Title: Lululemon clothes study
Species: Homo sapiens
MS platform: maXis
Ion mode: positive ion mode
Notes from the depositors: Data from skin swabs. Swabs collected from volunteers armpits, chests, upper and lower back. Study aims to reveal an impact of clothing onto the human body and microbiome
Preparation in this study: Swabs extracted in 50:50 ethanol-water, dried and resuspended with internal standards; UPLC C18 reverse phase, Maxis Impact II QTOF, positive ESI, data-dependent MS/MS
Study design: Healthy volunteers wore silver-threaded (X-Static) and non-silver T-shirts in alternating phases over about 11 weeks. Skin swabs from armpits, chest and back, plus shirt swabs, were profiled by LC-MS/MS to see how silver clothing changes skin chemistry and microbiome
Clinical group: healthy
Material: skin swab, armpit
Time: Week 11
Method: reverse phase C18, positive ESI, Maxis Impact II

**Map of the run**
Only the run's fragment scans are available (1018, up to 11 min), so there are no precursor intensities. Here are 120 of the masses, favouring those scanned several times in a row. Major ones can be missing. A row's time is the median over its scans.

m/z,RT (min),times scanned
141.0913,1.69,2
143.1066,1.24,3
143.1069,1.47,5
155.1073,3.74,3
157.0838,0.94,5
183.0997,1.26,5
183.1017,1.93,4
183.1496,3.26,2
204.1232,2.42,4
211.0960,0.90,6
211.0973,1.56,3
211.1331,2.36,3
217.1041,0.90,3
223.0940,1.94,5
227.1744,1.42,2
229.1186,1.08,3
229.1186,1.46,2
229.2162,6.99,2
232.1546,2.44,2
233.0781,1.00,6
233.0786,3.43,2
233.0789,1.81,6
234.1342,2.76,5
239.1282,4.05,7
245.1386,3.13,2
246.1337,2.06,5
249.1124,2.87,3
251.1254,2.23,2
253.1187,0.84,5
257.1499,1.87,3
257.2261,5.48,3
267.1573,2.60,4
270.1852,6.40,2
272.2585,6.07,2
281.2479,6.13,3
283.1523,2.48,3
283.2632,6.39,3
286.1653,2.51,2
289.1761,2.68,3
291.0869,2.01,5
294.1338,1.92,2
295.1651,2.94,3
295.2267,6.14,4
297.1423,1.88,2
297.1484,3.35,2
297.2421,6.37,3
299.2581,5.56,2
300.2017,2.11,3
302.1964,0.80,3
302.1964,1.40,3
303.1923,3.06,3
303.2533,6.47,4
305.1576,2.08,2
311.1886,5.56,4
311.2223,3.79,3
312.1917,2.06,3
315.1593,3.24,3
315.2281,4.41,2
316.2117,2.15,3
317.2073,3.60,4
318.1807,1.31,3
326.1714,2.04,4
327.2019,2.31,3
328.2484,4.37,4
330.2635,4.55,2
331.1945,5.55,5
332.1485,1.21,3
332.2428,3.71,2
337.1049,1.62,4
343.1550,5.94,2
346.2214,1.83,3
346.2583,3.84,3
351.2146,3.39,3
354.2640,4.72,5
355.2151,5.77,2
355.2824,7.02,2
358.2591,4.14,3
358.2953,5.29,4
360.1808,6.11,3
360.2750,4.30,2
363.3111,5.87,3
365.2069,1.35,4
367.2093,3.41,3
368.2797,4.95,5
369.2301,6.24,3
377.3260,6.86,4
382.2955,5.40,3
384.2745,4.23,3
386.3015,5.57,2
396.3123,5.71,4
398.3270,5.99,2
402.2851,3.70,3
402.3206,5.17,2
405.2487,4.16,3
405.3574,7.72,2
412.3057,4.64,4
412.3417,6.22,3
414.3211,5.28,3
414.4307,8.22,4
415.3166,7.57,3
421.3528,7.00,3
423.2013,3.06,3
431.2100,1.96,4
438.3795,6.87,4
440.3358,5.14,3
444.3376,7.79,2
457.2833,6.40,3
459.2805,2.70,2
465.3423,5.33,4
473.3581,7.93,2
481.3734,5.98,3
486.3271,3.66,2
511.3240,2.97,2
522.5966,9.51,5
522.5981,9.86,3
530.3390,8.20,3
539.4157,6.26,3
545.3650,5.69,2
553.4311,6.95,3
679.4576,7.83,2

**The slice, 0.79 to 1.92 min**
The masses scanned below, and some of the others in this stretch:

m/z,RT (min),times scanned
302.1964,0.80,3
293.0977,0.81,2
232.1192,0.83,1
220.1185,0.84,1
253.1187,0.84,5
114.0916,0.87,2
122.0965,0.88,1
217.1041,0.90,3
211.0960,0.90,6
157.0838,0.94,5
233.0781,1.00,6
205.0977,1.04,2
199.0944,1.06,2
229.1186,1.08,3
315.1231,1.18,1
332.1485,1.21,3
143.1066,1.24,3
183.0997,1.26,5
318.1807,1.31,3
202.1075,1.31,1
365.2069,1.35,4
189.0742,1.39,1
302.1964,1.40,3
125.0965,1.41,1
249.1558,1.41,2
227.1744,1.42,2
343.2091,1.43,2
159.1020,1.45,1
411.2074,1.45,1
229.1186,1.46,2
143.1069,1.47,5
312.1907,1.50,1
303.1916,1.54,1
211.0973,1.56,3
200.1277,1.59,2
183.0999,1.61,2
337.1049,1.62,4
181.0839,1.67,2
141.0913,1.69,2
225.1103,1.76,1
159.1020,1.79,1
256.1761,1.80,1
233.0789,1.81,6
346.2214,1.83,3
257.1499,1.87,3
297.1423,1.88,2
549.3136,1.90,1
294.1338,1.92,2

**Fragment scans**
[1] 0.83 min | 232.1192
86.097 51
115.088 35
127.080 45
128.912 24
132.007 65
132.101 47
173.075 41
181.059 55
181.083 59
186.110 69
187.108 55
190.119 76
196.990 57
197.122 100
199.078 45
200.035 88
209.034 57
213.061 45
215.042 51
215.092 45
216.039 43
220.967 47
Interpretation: Mass differences fit NH3 to 215.092. By mass alone: 115.088 C5H11N2O+, 86.097 C5H12N+.

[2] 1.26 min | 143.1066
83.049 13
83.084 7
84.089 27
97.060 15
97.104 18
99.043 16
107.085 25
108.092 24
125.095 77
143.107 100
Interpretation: Ion C8H15O2+, likely [M+H]+ of C8H14O2; structure open. Confidence 0.98.
Possible structures for C8H14O2 [M+H]+ (probability): 43% CCCC1CCCC(=O)O1; 8% gamma-Octanolactone, CCCCC1CCC(=O)O1; 5% 5-butyloxolan-3-one, CCCCC1CC(=O)CO1; 44% none of these
Peak assignments: 83.049 C5H7O+ (loss of C3H8O); 99.043 C5H7O2+ (loss of C3H8); 107.085 C8H11+ (loss of 2 H2O); 125.095 C8H13O+ (loss of H2O); 143.107 C8H15O2+ (precursor)

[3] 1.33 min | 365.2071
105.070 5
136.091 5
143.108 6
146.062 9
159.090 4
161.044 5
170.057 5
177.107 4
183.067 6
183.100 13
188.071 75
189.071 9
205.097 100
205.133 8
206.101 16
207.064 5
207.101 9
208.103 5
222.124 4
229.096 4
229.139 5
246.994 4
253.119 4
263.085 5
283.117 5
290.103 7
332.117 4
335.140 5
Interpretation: Ranked ion formulas (unconfirmed): C19H29N2O5+, score 0.21.

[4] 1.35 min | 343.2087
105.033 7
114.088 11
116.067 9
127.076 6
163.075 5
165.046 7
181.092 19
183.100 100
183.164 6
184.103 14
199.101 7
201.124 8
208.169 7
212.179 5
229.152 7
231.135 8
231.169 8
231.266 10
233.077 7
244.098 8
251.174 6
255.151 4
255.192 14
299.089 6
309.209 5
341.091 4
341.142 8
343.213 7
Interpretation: The ion is C16H32NaO6+. A better scan would help confirm this. Confidence 0.95.
Peak assignments: 105.033 C7H5O+; 127.076 C7H11O2+; 255.192 C13H28NaO3+ (loss of C3H4O3); 343.213 C16H32NaO6+ (precursor)

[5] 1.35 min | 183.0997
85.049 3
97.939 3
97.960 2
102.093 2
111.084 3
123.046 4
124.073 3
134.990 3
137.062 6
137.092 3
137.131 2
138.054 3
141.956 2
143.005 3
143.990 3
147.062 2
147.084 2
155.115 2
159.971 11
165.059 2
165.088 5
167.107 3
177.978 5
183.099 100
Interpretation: Ion formula probably C10H15O3+. A better scan would help confirm this.

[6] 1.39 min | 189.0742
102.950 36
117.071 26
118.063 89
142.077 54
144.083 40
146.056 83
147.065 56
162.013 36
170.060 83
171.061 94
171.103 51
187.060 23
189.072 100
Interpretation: Ion formula probably C11H10NO2+. The selected precursor is its M+1 isotope peak.

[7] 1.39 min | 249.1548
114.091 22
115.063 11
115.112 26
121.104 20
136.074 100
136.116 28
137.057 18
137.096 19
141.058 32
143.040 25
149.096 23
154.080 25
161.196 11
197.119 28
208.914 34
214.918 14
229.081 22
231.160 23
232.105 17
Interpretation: The ion is C12H22N2NaO2+. A better scan would help confirm this.

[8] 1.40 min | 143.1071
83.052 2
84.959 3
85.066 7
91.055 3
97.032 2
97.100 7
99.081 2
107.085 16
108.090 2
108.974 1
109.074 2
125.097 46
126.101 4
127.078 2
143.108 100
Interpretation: Ion C8H15O2+, likely [M+H]+ of C8H14O2; structure open. Confidence 0.94. Likely class: Lactones.
Possible structures for C8H14O2 [M+H]+ (probability): 24% CCCC1CCCC(=O)O1; 12% gamma-Octanolactone, CCCCC1CCC(=O)O1; 64% none of these
Peak assignments: 85.066 C5H9O+ (loss of C3H6O); 91.055 C7H7+; 97.100 C7H13+ (loss of CH2O2); 107.085 C8H11+ (loss of 2 H2O); 125.097 C8H13O+ (loss of H2O); 143.108 C8H15O2+ (precursor)

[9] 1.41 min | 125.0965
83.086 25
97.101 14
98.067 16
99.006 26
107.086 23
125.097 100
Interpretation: Comes out with scan 8, and together they fit one molecule, C8H14O2, as [M+H]+ there and [M+H-H2O]+ here. The ion is then C8H13O+.
Possible structures for C8H12O [M+H]+ (probability): 15% 4-ethenylhex-4-en-2-one, C=CC(=CC)CC(C)=O; 7% octa-6,7-dien-2-one, C=C=CCCCC(C)=O; 5% Trans, trans-3,5-Octadien-2-one, CCC=CC=CC(C)=O; 4% 4-ethyl-4-methylcyclopent-2-en-1-one, CCC1(C)C=CC(=O)C1; 69% none of these
Peak assignments: 83.086 C6H11+ (loss of C2H2O); 97.101 C7H13+ (loss of CO); 107.086 C8H11+ (loss of H2O); 125.097 C8H13O+ (precursor)

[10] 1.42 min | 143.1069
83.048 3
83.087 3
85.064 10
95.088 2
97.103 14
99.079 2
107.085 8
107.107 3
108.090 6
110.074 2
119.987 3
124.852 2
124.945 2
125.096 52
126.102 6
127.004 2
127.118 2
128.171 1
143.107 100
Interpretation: Ion C8H15O2+, likely [M+H]+ of C8H14O2; structure open. A better scan would help confirm this. Confidence 0.92.
Possible structures for C8H14O2 [M+H]+ (probability): 9% gamma-Octanolactone, CCCCC1CCC(=O)O1; 4% 3,6-Octanedione, CCC(=O)CCC(=O)CC; 3% 6-methylheptane-2,5-dione, CC(=O)CCC(=O)C(C)C; 3% 3-methylheptane-2,6-dione, CC(=O)CCC(C)C(C)=O; 3% 2,5-Octanedione, CCCC(=O)CCC(C)=O; 78% none of these
Peak assignments: 83.048 C5H7O+ (loss of C3H8O); 83.087 C6H11+ (loss of C2H4O2); 85.064 C5H9O+ (loss of C3H6O); 99.079 C6H11O+ (loss of C2H4O); 107.085 C8H11+ (loss of 2 H2O); 125.096 C8H13O+ (loss of H2O); 143.107 C8H15O2+ (precursor)

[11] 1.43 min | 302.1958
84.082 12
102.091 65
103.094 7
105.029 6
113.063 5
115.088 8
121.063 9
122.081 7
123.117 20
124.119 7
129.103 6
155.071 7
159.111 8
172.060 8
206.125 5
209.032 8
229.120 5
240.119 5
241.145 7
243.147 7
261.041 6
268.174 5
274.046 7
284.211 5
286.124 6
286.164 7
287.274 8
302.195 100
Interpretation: Tentatively CC1(C)CC(OC(=O)CCC(=O)O)CC(C)(C)N1CCO (C15H27NO5, [M+H]+). A better scan would help confirm this. Confidence 0.57.
Possible structures for C15H27NO5 [M+H]+ (probability): 57% CC1(C)CC(OC(=O)CCC(=O)O)CC(C)(C)N1CCO; 4% CC1(C)CC(O)CC(C)(C)N1CCOC(=O)CCC(=O)O; 3% CCON1C(C)(C)CC(OC(=O)CCC(=O)O)CC1(C)C; 3% CC(O)N1C(C)(C)CC(OC(=O)CCC(=O)O)CC1(C)C; 33% none of these
Peak assignments: 84.082 C5H10N+; 102.091 C5H12NO+; 122.081 C4H12NO3+ (loss of C11H16O2); 123.117 C9H15+ (loss of C6H13NO5); 155.071 C8H11O3+ (loss of C7H17NO2); 172.060 C7H10NO4+ (loss of C8H18O); 241.145 C13H21O4+ (loss of C2H7NO); 286.164 C14H24NO5+ (loss of CH4); 302.195 C15H28NO5+ (precursor)

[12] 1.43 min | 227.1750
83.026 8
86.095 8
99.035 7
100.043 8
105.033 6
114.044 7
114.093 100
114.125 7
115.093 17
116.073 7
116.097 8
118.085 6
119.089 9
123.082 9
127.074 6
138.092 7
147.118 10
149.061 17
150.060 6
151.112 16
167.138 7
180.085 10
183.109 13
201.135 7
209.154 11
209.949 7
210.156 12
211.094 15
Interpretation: The ion is C12H23N2O2+. A better scan would help confirm this. Confidence 0.95.
Peak assignments: 83.026 C3H3N2O+ (loss of C9H20O); 86.095 C5H12N+ (loss of C7H11NO2); 105.033 C7H5O+; 114.093 C6H12NO+ (loss of C6H11NO); 118.085 C5H12NO2+ (loss of C7H11N); 127.074 C7H11O2+ (loss of C5H12N2); 138.092 C8H12NO+ (loss of C4H11NO); 147.118 C11H15+; 151.112 C10H15O+ (loss of C2H8N2O)

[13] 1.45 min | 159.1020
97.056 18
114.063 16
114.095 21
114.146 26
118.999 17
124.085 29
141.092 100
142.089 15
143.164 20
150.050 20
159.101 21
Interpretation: Ion formula probably C8H15O3+. Some main peaks are unassigned, so the spectrum may be mixed.

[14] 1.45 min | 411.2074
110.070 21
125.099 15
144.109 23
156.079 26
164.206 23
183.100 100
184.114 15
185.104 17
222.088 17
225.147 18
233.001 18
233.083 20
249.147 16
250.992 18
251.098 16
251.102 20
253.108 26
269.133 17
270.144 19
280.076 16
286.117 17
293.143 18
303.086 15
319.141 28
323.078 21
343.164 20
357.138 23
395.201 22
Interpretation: Not annotated.

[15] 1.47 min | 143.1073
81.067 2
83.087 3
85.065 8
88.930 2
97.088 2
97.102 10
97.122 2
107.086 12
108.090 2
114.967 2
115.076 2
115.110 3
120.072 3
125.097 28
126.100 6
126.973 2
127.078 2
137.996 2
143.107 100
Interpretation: Ion C8H15O2+, likely [M+H]+ of C8H14O2; structure open. Confidence 0.93. Likely class: Lactones.
Possible structures for C8H14O2 [M+H]+ (probability): 24% CCCC1CCCC(=O)O1; 12% gamma-Octanolactone, CCCCC1CCC(=O)O1; 64% none of these
Peak assignments: 83.087 C6H11+ (loss of C2H4O2); 85.065 C5H9O+ (loss of C3H6O); 97.102 C7H13+ (loss of CH2O2); 107.086 C8H11+ (loss of 2 H2O); 115.076 C6H11O2+ (loss of C2H4); 125.097 C8H13O+ (loss of H2O); 143.107 C8H15O2+ (precursor)

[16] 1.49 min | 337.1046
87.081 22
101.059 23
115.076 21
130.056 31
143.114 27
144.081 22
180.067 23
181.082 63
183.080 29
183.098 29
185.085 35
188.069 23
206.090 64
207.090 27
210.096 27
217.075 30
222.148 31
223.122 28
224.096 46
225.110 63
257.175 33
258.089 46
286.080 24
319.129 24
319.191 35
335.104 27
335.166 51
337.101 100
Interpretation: Ion formula probably C18H18NaO5+. Another ion of the same compound would help confirm this. Some main peaks are unassigned, so the spectrum may be mixed.

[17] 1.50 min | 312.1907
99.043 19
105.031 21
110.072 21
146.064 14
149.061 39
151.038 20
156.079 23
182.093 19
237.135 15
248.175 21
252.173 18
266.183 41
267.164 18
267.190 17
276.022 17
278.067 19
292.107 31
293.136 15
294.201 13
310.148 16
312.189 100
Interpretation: Ion formula probably C15H26N3O4+. This spectrum alone may not be enough to confirm it. Confidence 0.55.
Peak assignments: 99.043 C5H7O2+; 105.031 C2H5N2O3+; 110.072 C5H8N3+; 149.061 C9H9O2+ (loss of C6H17N3O2); 182.093 C8H12N3O2+ (loss of C7H14O2); 248.175 C14H22N3O+ (loss of CH2O2 + H2O); 252.173 C13H22N3O2+ (loss of C2H4O2); 312.189 C15H26N3O4+ (precursor)

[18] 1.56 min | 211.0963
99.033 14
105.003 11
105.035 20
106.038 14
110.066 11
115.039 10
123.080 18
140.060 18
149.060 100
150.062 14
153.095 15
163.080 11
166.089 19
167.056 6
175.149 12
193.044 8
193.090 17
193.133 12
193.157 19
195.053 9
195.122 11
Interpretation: Ion formula probably C11H15O4+.

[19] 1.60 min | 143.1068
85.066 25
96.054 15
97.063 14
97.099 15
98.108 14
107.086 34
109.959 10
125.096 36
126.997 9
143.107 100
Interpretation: Ion C8H15O2+, likely [M+H]+ of C8H14O2; structure open. Confidence 0.81.
Possible structures for C8H14O2 [M+H]+ (probability): 12% gamma-Octanolactone, CCCCC1CCC(=O)O1; 4% 4,6-dimethyloxepan-2-one, CC1COC(=O)CC(C)C1; 4% 2,2,5,5-tetramethyloxolan-3-one, CC1(C)CC(=O)C(C)(C)O1; 3% 4-hydroxy-6-methylhept-3-en-2-one, CC(=O)C=C(O)CC(C)C; 77% none of these
Peak assignments: 85.066 C5H9O+ (loss of C3H6O); 97.063 C6H9O+ (loss of C2H6O); 107.086 C8H11+ (loss of 2 H2O); 125.096 C8H13O+ (loss of H2O); 143.107 C8H15O2+ (precursor)

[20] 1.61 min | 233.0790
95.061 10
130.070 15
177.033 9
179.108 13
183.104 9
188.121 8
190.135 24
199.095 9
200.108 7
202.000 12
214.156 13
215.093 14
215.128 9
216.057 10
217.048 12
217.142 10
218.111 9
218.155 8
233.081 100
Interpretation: Ion formula probably C11H14NaO4+. Another ion of the same compound would help confirm this.

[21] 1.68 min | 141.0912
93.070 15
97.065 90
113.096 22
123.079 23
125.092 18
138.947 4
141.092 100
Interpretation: The ion is C8H13O2+. Confidence 0.99.
Peak assignments: 93.070 C7H9+ (loss of CH4O2); 97.065 C6H9O+ (loss of C2H4O); 113.096 C7H13O+ (loss of CO); 123.079 C8H11O+ (loss of H2O); 141.092 C8H13O2+ (precursor)

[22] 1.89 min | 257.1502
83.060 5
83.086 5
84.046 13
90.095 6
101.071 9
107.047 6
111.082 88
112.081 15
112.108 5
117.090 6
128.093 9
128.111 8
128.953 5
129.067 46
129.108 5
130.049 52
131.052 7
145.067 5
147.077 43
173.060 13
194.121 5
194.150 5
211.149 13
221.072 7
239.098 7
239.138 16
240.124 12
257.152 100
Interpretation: Ion C12H21N2O4+, likely [M+H]+ of C12H20N2O4; structure open. Confidence 0.92. Likely class: Carboxylic acids and derivatives.
Peak assignments: 83.060 C4H7N2+ (loss of C8H14O4); 83.086 C6H11+ (loss of C6H10N2O4); 84.046 C4H6NO+ (loss of C8H15NO3); 101.071 C4H9N2O+ (loss of C8H12O3); 107.047 C2H7N2O3+ (loss of C10H14O); 111.082 C7H11O+ (loss of C5H10N2O3); 117.090 C6H13O2+ (loss of C6H8N2O2); 129.067 C5H9N2O2+ (loss of C7H12O2); 130.049 C5H8NO3+ (loss of C7H13NO); 147.077 C5H11N2O3+ (loss of C7H10O); 239.138 C12H19N2O3+ (loss of H2O); 240.124 C12H18NO4+ (loss of NH3); 257.152 C12H21N2O4+ (precursor)

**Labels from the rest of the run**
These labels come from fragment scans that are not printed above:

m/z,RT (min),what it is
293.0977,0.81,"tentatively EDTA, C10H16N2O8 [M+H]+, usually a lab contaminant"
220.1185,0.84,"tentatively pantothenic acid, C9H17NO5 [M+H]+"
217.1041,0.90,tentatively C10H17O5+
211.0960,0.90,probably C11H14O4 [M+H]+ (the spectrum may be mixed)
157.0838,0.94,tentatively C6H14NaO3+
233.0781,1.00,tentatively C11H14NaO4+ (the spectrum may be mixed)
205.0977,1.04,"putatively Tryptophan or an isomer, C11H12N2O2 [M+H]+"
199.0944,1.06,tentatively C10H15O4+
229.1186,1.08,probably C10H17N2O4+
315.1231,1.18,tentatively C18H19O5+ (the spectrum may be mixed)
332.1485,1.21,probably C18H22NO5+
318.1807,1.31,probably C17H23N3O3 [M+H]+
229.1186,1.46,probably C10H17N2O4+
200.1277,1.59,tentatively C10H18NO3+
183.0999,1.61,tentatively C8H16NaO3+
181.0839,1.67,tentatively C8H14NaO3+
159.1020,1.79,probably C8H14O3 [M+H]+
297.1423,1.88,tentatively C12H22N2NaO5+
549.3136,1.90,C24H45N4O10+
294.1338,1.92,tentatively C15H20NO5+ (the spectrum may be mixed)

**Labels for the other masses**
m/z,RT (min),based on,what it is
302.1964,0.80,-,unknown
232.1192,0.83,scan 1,unknown
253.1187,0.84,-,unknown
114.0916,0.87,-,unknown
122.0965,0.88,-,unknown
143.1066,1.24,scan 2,probably C8H14O2 [M+H]+
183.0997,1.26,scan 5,tentatively C10H15O3+
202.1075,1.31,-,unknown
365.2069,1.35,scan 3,unknown
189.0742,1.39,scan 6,perhaps an isotope peak of C11H10NO2+
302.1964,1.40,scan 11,"tentatively CC1(C)CC(OC(=O)CCC(=O)O)CC(C)(C)N1CCO, C15H27NO5 [M+H]+, usually a lab contaminant"
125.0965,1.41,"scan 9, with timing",probably [M+H-H2O]+ of the molecule that gives 143.1069 (C8H14O2)
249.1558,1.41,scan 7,probably C12H22N2NaO2+
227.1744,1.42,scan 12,probably C12H23N2O2+
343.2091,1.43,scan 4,probably C16H32NaO6+
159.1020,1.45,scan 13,tentatively C8H15O3+ (the spectrum may be mixed)
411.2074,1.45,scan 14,unknown
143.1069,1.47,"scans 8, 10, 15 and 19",probably C8H14O2 [M+H]+
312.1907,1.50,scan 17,tentatively C15H26N3O4+
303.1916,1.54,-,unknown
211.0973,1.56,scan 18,tentatively C11H15O4+
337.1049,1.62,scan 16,tentatively C18H18NaO5+ (the spectrum may be mixed)
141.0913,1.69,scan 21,C8H13O2+
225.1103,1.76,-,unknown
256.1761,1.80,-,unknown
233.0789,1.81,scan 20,tentatively C11H14NaO4+
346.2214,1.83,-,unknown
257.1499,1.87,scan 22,probably C12H20N2O4 [M+H]+

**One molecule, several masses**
- At 1.47 min, 2 masses probably come from one molecule, C8H14O2: 143.1069 [M+H]+ and 125.0965 [M+H-H2O]+.